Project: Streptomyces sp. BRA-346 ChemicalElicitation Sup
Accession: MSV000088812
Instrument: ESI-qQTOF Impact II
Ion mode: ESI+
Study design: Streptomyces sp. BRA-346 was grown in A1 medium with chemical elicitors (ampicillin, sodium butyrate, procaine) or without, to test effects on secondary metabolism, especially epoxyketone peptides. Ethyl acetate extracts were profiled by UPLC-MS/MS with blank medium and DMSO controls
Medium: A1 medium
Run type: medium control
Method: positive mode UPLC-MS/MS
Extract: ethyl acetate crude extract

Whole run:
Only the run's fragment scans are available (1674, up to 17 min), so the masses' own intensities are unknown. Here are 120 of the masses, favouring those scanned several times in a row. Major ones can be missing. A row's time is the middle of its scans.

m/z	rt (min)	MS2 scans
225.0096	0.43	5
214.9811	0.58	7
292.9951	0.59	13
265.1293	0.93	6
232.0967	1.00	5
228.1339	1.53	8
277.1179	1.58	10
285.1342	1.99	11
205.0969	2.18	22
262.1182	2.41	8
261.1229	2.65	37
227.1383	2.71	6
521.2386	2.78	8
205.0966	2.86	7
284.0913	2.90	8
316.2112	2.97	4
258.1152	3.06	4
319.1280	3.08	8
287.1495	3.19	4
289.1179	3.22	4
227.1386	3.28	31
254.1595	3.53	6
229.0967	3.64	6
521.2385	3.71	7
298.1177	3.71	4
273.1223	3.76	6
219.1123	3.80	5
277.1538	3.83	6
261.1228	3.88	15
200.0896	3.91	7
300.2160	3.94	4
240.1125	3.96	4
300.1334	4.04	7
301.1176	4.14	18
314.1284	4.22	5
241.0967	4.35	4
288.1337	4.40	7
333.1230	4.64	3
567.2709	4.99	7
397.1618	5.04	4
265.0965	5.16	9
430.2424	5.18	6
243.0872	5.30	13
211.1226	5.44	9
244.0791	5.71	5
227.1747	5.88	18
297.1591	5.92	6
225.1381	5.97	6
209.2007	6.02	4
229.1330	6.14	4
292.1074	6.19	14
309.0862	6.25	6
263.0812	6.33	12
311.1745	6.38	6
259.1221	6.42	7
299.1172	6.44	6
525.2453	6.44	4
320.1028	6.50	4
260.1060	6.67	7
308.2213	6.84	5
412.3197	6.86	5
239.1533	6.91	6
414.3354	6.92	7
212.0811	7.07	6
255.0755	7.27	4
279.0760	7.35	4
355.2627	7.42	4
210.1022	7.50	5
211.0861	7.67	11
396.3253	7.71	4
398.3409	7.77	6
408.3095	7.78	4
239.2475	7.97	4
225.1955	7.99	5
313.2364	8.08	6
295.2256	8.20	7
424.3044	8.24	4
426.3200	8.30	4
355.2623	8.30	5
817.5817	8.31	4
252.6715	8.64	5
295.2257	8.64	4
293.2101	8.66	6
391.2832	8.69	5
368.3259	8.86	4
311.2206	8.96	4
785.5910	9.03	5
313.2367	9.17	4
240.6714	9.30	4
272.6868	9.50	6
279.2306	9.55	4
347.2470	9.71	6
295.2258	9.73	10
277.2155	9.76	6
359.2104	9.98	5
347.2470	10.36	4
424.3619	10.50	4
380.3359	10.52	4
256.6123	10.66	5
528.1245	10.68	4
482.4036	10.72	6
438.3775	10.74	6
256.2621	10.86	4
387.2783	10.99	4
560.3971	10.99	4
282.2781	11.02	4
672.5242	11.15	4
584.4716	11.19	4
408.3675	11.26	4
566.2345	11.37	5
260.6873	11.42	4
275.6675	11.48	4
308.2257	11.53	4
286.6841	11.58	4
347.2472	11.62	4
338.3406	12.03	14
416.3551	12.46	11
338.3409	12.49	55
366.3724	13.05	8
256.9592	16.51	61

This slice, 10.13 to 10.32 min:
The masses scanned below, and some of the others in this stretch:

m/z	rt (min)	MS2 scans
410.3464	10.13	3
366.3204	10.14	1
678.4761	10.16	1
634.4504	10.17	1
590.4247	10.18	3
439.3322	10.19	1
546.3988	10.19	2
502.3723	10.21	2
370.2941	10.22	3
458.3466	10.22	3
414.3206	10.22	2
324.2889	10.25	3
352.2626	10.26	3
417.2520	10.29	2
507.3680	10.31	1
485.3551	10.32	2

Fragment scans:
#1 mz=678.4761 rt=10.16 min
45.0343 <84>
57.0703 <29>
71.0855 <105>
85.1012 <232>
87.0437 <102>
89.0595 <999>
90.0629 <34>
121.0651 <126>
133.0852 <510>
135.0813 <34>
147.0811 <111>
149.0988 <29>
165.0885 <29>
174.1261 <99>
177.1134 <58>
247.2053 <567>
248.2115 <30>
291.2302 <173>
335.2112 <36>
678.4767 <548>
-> Ion C35H68NO11+, likely [M+NH4]+ of C35H64O11; structure open. Class: Phenol ethers.
Assigned peaks: 678.4767 = precursor; 291.2302 = C19H31O2+; 247.2053 = C17H27O+; 133.0852 = C6H13O3+; 121.0651 = C8H9O+; 89.0595 = C4H9O2+; 87.0437 = C4H7O2+; 85.1012 = C6H13+; 71.0855 = C5H11+; 45.0343 = C2H5O+
Chance of each structure for C35H64O11 [M+NH4]+: CCCCCCCCCc1ccc(OCCOCCOCCOCCOCCOCCOCCOCCOCCOCCO)cc1 0.29; CCCCCCC(C)(C)c1ccc(OCCOCCOCCOCCOCCOCCOCCOCCOCCOCCO)cc1 0.14; CC(C)C(C)CC(C)(C)c1ccc(OCCOCCOCCOCCOCCOCCOCCOCCOCCOCCO)cc1 0.06; CC(C)CCCCCCc1ccc(OCCOCCOCCOCCOCCOCCOCCOCCOCCOCCO)cc1 0.03; none of these 0.48

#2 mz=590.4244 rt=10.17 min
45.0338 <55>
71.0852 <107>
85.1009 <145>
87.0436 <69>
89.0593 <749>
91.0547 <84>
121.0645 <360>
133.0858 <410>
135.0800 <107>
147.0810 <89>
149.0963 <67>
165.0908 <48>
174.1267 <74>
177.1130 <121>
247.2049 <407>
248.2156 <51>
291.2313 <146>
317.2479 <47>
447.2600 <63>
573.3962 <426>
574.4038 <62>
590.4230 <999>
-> [M+NH4]+ of C31H56O9; a weak lead is CCCCCCCCCc1ccc(OCCOCCOCCOCCOCCOCCOCCOCCO)cc1 or something close to it. Class: Phenol ethers.
Assigned peaks: 590.4230 = precursor; 573.3962 = C31H57O9+ (NH3 lost); 317.2479 = C21H33O2+; 291.2313 = C19H31O2+; 247.2049 = C17H27O+; 174.1267 = C12H16N+; 165.0908 = C10H13O2+; 149.0963 = C10H13O+; 147.0810 = C10H11O+; 135.0800 = C9H11O+; 121.0645 = C8H9O+; 91.0547 = C7H7+; 87.0436 = C4H7O2+; 85.1009 = C6H13+; 71.0852 = C5H11+; 45.0338 = C2H5O+
Chance of each structure for C31H56O9 [M+NH4]+: CCCCCCCCCc1ccc(OCCOCCOCCOCCOCCOCCOCCOCCO)cc1 0.42; CCCCCCC(C)(C)c1ccc(OCCOCCOCCOCCOCCOCCOCCOCCO)cc1 0.07; CCC(C)CCC(CC)c1ccc(OCCOCCOCCOCCOCCOCCOCCOCCO)cc1 0.03; none of these 0.48

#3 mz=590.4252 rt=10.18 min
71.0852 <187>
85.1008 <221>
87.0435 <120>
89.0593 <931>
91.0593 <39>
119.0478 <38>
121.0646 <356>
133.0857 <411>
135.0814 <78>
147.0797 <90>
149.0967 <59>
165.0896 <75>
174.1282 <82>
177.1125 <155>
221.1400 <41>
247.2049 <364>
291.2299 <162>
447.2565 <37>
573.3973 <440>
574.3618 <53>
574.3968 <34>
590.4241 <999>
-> [M+NH4]+ of C31H56O9; a weak lead is CCCCCCCCCc1ccc(OCCOCCOCCOCCOCCOCCOCCOCCO)cc1 or something close to it. Class: Phenol ethers.
Assigned peaks: 590.4241 = precursor; 573.3973 = C31H57O9+ (NH3 lost); 291.2299 = C19H31O2+; 247.2049 = C17H27O+; 174.1282 = C12H16N+; 165.0896 = C10H13O2+; 149.0967 = C10H13O+; 147.0797 = C10H11O+; 121.0646 = C8H9O+; 87.0435 = C4H7O2+; 85.1008 = C6H13+; 71.0852 = C5H11+
Chance of each structure for C31H56O9 [M+NH4]+: CCCCCCCCCc1ccc(OCCOCCOCCOCCOCCOCCOCCOCCO)cc1 0.42; CCCCCCC(C)(C)c1ccc(OCCOCCOCCOCCOCCOCCOCCOCCO)cc1 0.07; CCC(C)CCC(CC)c1ccc(OCCOCCOCCOCCOCCOCCOCCOCCO)cc1 0.03; none of these 0.48

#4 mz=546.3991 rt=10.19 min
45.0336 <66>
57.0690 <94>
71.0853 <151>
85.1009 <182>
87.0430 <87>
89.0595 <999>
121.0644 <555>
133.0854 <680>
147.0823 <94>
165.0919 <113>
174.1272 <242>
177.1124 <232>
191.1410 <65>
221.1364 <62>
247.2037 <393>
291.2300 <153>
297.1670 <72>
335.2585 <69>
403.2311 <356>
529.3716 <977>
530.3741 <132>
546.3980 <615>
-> Composition C29H56NO8+; not identified further.
Assigned peaks: 546.3980 = precursor; 529.3716 = C29H53O8+ (NH3 lost); 403.2311 = C20H35O8+; 291.2300 = C19H31O2+; 174.1272 = C12H16N+; 121.0644 = C8H9O+; 87.0430 = C4H7O2+; 85.1009 = C6H13+; 71.0853 = C5H11+; 57.0690 = C4H9+; 45.0336 = C2H5O+

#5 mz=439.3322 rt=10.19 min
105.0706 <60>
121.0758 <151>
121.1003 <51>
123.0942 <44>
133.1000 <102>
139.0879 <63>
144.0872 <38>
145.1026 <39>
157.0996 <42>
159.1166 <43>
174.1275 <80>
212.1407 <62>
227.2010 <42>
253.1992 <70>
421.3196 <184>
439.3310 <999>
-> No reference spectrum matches. Formula: undetermined. By mass alone: 174.1275 C12H16N+, 159.1166 C12H15+, 121.1003 C9H13+, 121.0758 C7H9N2+.

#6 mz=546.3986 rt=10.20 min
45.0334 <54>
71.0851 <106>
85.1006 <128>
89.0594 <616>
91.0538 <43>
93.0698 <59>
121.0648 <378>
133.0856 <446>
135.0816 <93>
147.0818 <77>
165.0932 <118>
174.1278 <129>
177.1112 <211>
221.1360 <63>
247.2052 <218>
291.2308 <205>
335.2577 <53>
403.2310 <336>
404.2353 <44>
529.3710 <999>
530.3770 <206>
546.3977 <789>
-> [M+NH4]+ of C29H52O8; a weak lead is CCCCCCCCCc1ccc(OCCOCCOCCOCCOCCOCCOCCO)cc1 or something close to it.
Assigned peaks: 546.3977 = precursor; 529.3710 = C29H53O8+ (NH3 lost); 403.2310 = C20H35O8+; 291.2308 = C19H31O2+; 247.2052 = C17H27O+; 174.1278 = C12H16N+; 121.0648 = C8H9O+; 93.0698 = C7H9+; 91.0538 = C7H7+; 85.1006 = C6H13+; 71.0851 = C5H11+; 45.0334 = C2H5O+
Chance of each structure for C29H52O8 [M+NH4]+: CCCCCCCCCc1ccc(OCCOCCOCCOCCOCCOCCOCCO)cc1 0.22; CCCCCCC(C)(C)c1ccc(OCCOCCOCCOCCOCCOCCOCCO)cc1 0.18; none of these 0.60

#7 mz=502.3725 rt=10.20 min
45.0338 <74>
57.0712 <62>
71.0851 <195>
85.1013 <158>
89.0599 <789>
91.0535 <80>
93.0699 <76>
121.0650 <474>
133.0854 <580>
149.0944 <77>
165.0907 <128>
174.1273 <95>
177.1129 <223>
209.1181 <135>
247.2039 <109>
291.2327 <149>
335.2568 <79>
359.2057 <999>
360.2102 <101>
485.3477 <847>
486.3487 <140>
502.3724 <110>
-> Ion C27H52NO7+, likely [M+NH4]+ of C27H48O7; structure open.
Assigned peaks: 502.3724 = precursor; 485.3477 = C27H49O7+ (NH3 lost); 359.2057 = C18H31O7+; 247.2039 = C17H27O+; 174.1273 = C12H16N+; 165.0907 = C10H13O2+; 121.0650 = C8H9O+; 93.0699 = C7H9+; 91.0535 = C7H7+; 85.1013 = C6H13+; 71.0851 = C5H11+; 45.0338 = C2H5O+
Chance of each structure for C27H48O7 [M+NH4]+: CCCCCCC(C)(C)c1ccc(OCCOCCOCCOCCOCCOCCO)cc1 0.21; CCCCCCCCCc1ccc(OCCOCCOCCOCCOCCOCCO)cc1 0.14; none of these 0.65

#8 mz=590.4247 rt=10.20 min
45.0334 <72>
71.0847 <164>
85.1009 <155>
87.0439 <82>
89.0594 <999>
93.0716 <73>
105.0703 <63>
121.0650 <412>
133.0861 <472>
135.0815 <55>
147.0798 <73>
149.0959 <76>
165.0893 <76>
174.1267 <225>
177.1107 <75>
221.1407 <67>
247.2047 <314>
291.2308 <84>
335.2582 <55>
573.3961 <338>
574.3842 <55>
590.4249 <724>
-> Composition C31H60NO9+; not identified further.
Assigned peaks: 590.4249 = precursor; 573.3961 = C31H57O9+ (NH3 lost); 291.2308 = C19H31O2+; 247.2047 = C17H27O+; 174.1267 = C12H16N+; 149.0959 = C10H13O+; 147.0798 = C10H11O+; 121.0650 = C8H9O+; 105.0703 = C8H9+; 87.0439 = C4H7O2+; 85.1009 = C6H13+; 71.0847 = C5H11+; 45.0334 = C2H5O+

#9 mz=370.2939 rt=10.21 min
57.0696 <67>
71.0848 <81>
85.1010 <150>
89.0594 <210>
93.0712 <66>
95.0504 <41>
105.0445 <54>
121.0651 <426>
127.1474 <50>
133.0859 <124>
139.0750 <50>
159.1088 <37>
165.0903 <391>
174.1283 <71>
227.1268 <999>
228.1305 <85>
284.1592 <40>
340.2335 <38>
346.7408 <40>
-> Ion C21H40NO4+, likely [M+NH4]+ of C21H36O4; structure open.
Assigned peaks: 227.1268 = C12H19O4+; 165.0903 = C10H13O2+; 139.0750 = C8H11O2+; 127.1474 = C9H19+; 121.0651 = C8H9O+; 85.1010 = C6H13+; 71.0848 = C5H11+; 57.0696 = C4H9+
Chance of each structure for C21H36O4 [M+NH4]+: CCCCCCC(C)(C)c1ccc(OCCOCCOCCO)cc1 0.29; none of these 0.71

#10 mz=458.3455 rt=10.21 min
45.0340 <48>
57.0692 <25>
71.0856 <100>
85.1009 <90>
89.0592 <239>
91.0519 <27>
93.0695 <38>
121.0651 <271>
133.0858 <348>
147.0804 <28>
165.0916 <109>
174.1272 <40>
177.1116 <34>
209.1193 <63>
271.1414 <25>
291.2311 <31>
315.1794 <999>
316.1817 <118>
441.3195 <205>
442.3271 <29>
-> Ion C25H48NO6+, likely [M+NH4]+ of C25H44O6; structure open.
Assigned peaks: 441.3195 = C25H45O6+ (NH3 lost); 315.1794 = C16H27O6+; 174.1272 = C12H16N+; 121.0651 = C8H9O+; 85.1009 = C6H13+; 71.0856 = C5H11+; 45.0340 = C2H5O+
Chance of each structure for C25H44O6 [M+NH4]+: CCCCCCC(C)(C)c1ccc(OCCOCCOCCOCCOCCO)cc1 0.28; CCCCCCCCCc1ccc(OCCOCCOCCOCCOCCO)cc1 0.14; none of these 0.58

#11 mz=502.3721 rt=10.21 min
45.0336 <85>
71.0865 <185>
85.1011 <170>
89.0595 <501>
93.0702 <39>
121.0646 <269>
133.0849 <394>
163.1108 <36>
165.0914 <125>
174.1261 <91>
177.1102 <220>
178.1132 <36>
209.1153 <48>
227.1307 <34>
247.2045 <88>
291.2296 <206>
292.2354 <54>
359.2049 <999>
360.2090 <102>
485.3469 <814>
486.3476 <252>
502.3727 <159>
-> Ion C27H52NO7+, likely [M+NH4]+ of C27H48O7; structure open.
Assigned peaks: 502.3727 = precursor; 485.3469 = C27H49O7+ (NH3 lost); 359.2049 = C18H31O7+; 247.2045 = C17H27O+; 165.0914 = C10H13O2+; 121.0646 = C8H9O+; 85.1011 = C6H13+; 45.0336 = C2H5O+
Chance of each structure for C27H48O7 [M+NH4]+: CCCCCCC(C)(C)c1ccc(OCCOCCOCCOCCOCCOCCO)cc1 0.21; CCCCCCCCCc1ccc(OCCOCCOCCOCCOCCOCCO)cc1 0.14; none of these 0.65

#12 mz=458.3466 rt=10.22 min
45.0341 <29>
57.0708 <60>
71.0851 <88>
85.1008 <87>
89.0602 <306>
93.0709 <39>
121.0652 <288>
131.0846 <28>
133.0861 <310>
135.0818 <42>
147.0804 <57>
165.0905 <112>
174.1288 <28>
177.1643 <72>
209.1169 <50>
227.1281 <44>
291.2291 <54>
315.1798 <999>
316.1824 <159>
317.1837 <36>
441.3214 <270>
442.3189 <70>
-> Ion C25H48NO6+, likely [M+NH4]+ of C25H44O6; structure open.
Assigned peaks: 441.3214 = C25H45O6+ (NH3 lost); 315.1798 = C16H27O6+; 227.1281 = C12H19O4+; 209.1169 = C12H17O3+; 177.1643 = C13H21+; 165.0905 = C10H13O2+; 147.0804 = C10H11O+; 121.0652 = C8H9O+; 85.1008 = C6H13+; 71.0851 = C5H11+
Chance of each structure for C25H44O6 [M+NH4]+: CCCCCCC(C)(C)c1ccc(OCCOCCOCCOCCOCCO)cc1 0.28; CCCCCCCCCc1ccc(OCCOCCOCCOCCOCCO)cc1 0.14; none of these 0.58

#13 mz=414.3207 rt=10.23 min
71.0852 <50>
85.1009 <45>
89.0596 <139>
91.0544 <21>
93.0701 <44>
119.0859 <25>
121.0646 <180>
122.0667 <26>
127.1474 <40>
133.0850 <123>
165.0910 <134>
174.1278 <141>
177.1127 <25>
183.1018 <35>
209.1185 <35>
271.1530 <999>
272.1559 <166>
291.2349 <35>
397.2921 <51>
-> Composition C23H44NO5+; not identified further.
Assigned peaks: 397.2921 = C23H41O5+ (NH3 lost); 271.1530 = C14H23O5+; 174.1278 = C12H16N+; 165.0910 = C10H13O2+; 127.1474 = C9H19+; 121.0646 = C8H9O+; 93.0701 = C7H9+; 85.1009 = C6H13+; 71.0852 = C5H11+

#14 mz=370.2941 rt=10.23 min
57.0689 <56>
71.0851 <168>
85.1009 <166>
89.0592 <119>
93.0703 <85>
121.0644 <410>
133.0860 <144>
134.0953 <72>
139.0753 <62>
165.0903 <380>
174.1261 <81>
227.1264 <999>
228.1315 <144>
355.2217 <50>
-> Ion C21H40NO4+, likely [M+NH4]+ of C21H36O4; structure open.
Assigned peaks: 227.1264 = C12H19O4+; 165.0903 = C10H13O2+; 139.0753 = C8H11O2+; 121.0644 = C8H9O+; 93.0703 = C7H9+; 85.1009 = C6H13+; 71.0851 = C5H11+; 57.0689 = C4H9+
Chance of each structure for C21H36O4 [M+NH4]+: CCCCCCC(C)(C)c1ccc(OCCOCCOCCO)cc1 0.29; none of these 0.71

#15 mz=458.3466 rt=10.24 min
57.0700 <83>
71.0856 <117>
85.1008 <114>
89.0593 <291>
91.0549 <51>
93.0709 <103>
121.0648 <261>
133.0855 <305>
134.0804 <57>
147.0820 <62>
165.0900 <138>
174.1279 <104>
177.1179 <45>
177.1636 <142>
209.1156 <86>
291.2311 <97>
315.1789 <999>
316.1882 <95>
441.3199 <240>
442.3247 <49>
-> Ion C25H48NO6+, likely [M+NH4]+ of C25H44O6; structure open.
Assigned peaks: 441.3199 = C25H45O6+ (NH3 lost); 315.1789 = C16H27O6+; 177.1636 = C13H21+; 174.1279 = C12H16N+; 165.0900 = C10H13O2+; 121.0648 = C8H9O+; 91.0549 = C7H7+; 85.1008 = C6H13+; 71.0856 = C5H11+; 57.0700 = C4H9+
Chance of each structure for C25H44O6 [M+NH4]+: CCCCCCC(C)(C)c1ccc(OCCOCCOCCOCCOCCO)cc1 0.28; CCCCCCCCCc1ccc(OCCOCCOCCOCCOCCO)cc1 0.14; none of these 0.58

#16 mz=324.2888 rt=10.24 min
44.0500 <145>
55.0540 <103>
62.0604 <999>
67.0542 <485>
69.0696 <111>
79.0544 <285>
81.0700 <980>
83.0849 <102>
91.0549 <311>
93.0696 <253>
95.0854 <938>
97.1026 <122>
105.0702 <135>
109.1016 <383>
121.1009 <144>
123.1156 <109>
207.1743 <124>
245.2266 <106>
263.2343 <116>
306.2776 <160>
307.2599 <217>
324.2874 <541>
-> Level 3: NAE 18:2 | C20H37NO2 | [M+H]+.
Assigned peaks: 324.2874 = precursor; 306.2776 = C20H36NO+ (H2O lost); 245.2266 = C18H29+; 207.1743 = C14H23O+; 123.1156 = C9H15+; 121.1009 = C9H13+; 109.1016 = C8H13+; 105.0702 = C8H9+; 95.0854 = C7H11+; 93.0696 = C7H9+; 91.0549 = C7H7+; 83.0849 = C6H11+; 81.0700 = C6H9+; 79.0544 = C6H7+; 69.0696 = C5H9+; 67.0542 = C5H7+; 62.0604 = C2H8NO+; 55.0540 = C4H7+; 44.0500 = C2H6N+

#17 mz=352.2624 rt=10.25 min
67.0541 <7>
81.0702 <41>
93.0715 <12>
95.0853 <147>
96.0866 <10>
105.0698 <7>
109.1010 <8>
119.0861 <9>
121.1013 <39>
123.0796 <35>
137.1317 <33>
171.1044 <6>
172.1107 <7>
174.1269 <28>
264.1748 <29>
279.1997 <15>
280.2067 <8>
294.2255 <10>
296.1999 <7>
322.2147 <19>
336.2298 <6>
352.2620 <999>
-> Composition C24H34NO+; not identified further.
Assigned peaks: 352.2620 = precursor; 336.2298 = C23H30NO+ (CH4 lost); 322.2147 = C22H28NO+ (C2H6 lost); 296.1999 = C20H26NO+ (C4H8 lost); 264.1748 = C19H22N+ (C5H12O lost); 174.1269 = C12H16N+; 172.1107 = C12H14N+; 137.1317 = C10H17+; 123.0796 = C8H11O+; 121.1013 = C9H13+; 119.0861 = C9H11+; 109.1010 = C8H13+; 105.0698 = C8H9+; 95.0853 = C7H11+; 81.0702 = C6H9+; 67.0541 = C5H7+

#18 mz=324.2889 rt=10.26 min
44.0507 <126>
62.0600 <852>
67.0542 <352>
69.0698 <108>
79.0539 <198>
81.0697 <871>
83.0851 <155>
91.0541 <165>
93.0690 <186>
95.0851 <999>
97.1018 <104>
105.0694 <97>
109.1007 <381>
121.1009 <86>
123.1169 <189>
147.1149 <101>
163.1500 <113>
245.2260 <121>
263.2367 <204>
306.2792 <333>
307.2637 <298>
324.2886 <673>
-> Level 3: NAE 18:2 | C20H37NO2 | [M+H]+.
Assigned peaks: 324.2886 = precursor; 307.2637 = C20H35O2+ (NH3 lost); 306.2792 = C20H36NO+ (H2O lost); 263.2367 = C18H31O+ (C2H7NO lost); 245.2260 = C18H29+; 123.1169 = C9H15+; 121.1009 = C9H13+; 109.1007 = C8H13+; 105.0694 = C8H9+; 97.1018 = C7H13+; 95.0851 = C7H11+; 93.0690 = C7H9+; 91.0541 = C7H7+; 83.0851 = C6H11+; 81.0697 = C6H9+; 79.0539 = C6H7+; 69.0698 = C5H9+; 67.0542 = C5H7+; 62.0600 = C2H8NO+

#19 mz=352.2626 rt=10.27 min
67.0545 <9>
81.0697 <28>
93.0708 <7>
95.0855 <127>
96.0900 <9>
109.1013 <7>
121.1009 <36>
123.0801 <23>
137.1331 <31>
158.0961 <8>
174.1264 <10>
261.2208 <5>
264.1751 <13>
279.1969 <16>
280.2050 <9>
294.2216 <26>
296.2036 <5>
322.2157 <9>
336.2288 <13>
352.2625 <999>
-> Composition C24H34NO+; not identified further.
Assigned peaks: 352.2625 = precursor; 322.2157 = C22H28NO+ (C2H6 lost); 294.2216 = C21H28N+ (C3H6O lost); 280.2050 = C20H26N+ (C4H8O lost); 279.1969 = C20H25N+•; 264.1751 = C19H22N+ (C5H12O lost); 174.1264 = C12H16N+; 158.0961 = C11H12N+; 123.0801 = C8H11O+; 121.1009 = C9H13+; 109.1013 = C8H13+; 95.0855 = C7H11+; 81.0697 = C6H9+; 67.0545 = C5H7+

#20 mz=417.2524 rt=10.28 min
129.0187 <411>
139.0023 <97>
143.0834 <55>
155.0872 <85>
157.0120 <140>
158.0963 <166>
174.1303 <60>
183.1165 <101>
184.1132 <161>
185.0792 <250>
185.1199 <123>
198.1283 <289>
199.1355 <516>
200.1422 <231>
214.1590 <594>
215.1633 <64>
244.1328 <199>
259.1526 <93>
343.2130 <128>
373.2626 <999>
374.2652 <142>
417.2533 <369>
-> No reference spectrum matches. Formula: undetermined. Neutral losses: CO2 to 373.2626. By mass alone: 158.0963 C11H12N+.

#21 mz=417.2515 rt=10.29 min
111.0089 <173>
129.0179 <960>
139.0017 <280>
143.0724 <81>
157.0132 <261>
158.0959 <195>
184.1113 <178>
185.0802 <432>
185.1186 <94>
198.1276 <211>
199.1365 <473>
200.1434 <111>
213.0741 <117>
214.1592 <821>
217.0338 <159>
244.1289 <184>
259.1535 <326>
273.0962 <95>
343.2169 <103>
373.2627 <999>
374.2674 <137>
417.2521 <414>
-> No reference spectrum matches. Formula: undetermined. Neutral losses: CO2 to 373.2627. By mass alone: 158.0959 C11H12N+, 157.0132 C6H5O5+.

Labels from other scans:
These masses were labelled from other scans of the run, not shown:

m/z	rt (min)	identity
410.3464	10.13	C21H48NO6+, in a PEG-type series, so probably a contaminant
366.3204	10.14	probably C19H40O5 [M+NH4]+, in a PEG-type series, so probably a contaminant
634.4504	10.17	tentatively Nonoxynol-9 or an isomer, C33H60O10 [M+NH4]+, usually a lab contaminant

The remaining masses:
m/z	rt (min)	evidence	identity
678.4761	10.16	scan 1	probably C35H64O11 [M+NH4]+, in a PEG-type series, so probably a contaminant
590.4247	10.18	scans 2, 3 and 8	tentatively CCCCCCCCCc1ccc(OCCOCCOCCOCCOCCOCCOCCOCCO)cc1 or an isomer, C31H56O9 [M+NH4]+, usually a lab contaminant
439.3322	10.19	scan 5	unlabelled
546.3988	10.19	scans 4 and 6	tentatively CCCCCCCCCc1ccc(OCCOCCOCCOCCOCCOCCOCCO)cc1 or an isomer, C29H52O8 [M+NH4]+, usually a lab contaminant
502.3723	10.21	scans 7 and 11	probably C27H48O7 [M+NH4]+, in a PEG-type series, so probably a contaminant
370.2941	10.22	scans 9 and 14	probably C21H36O4 [M+NH4]+, in a PEG-type series, so probably a contaminant
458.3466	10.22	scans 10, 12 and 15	probably C25H44O6 [M+NH4]+, in a PEG-type series, so probably a contaminant
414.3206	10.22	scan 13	C23H44NO5+, in a PEG-type series, so probably a contaminant
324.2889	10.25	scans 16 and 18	NAE 18:2, C20H37NO2 [M+H]+
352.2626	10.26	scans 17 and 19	C24H34NO+
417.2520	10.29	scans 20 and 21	unlabelled
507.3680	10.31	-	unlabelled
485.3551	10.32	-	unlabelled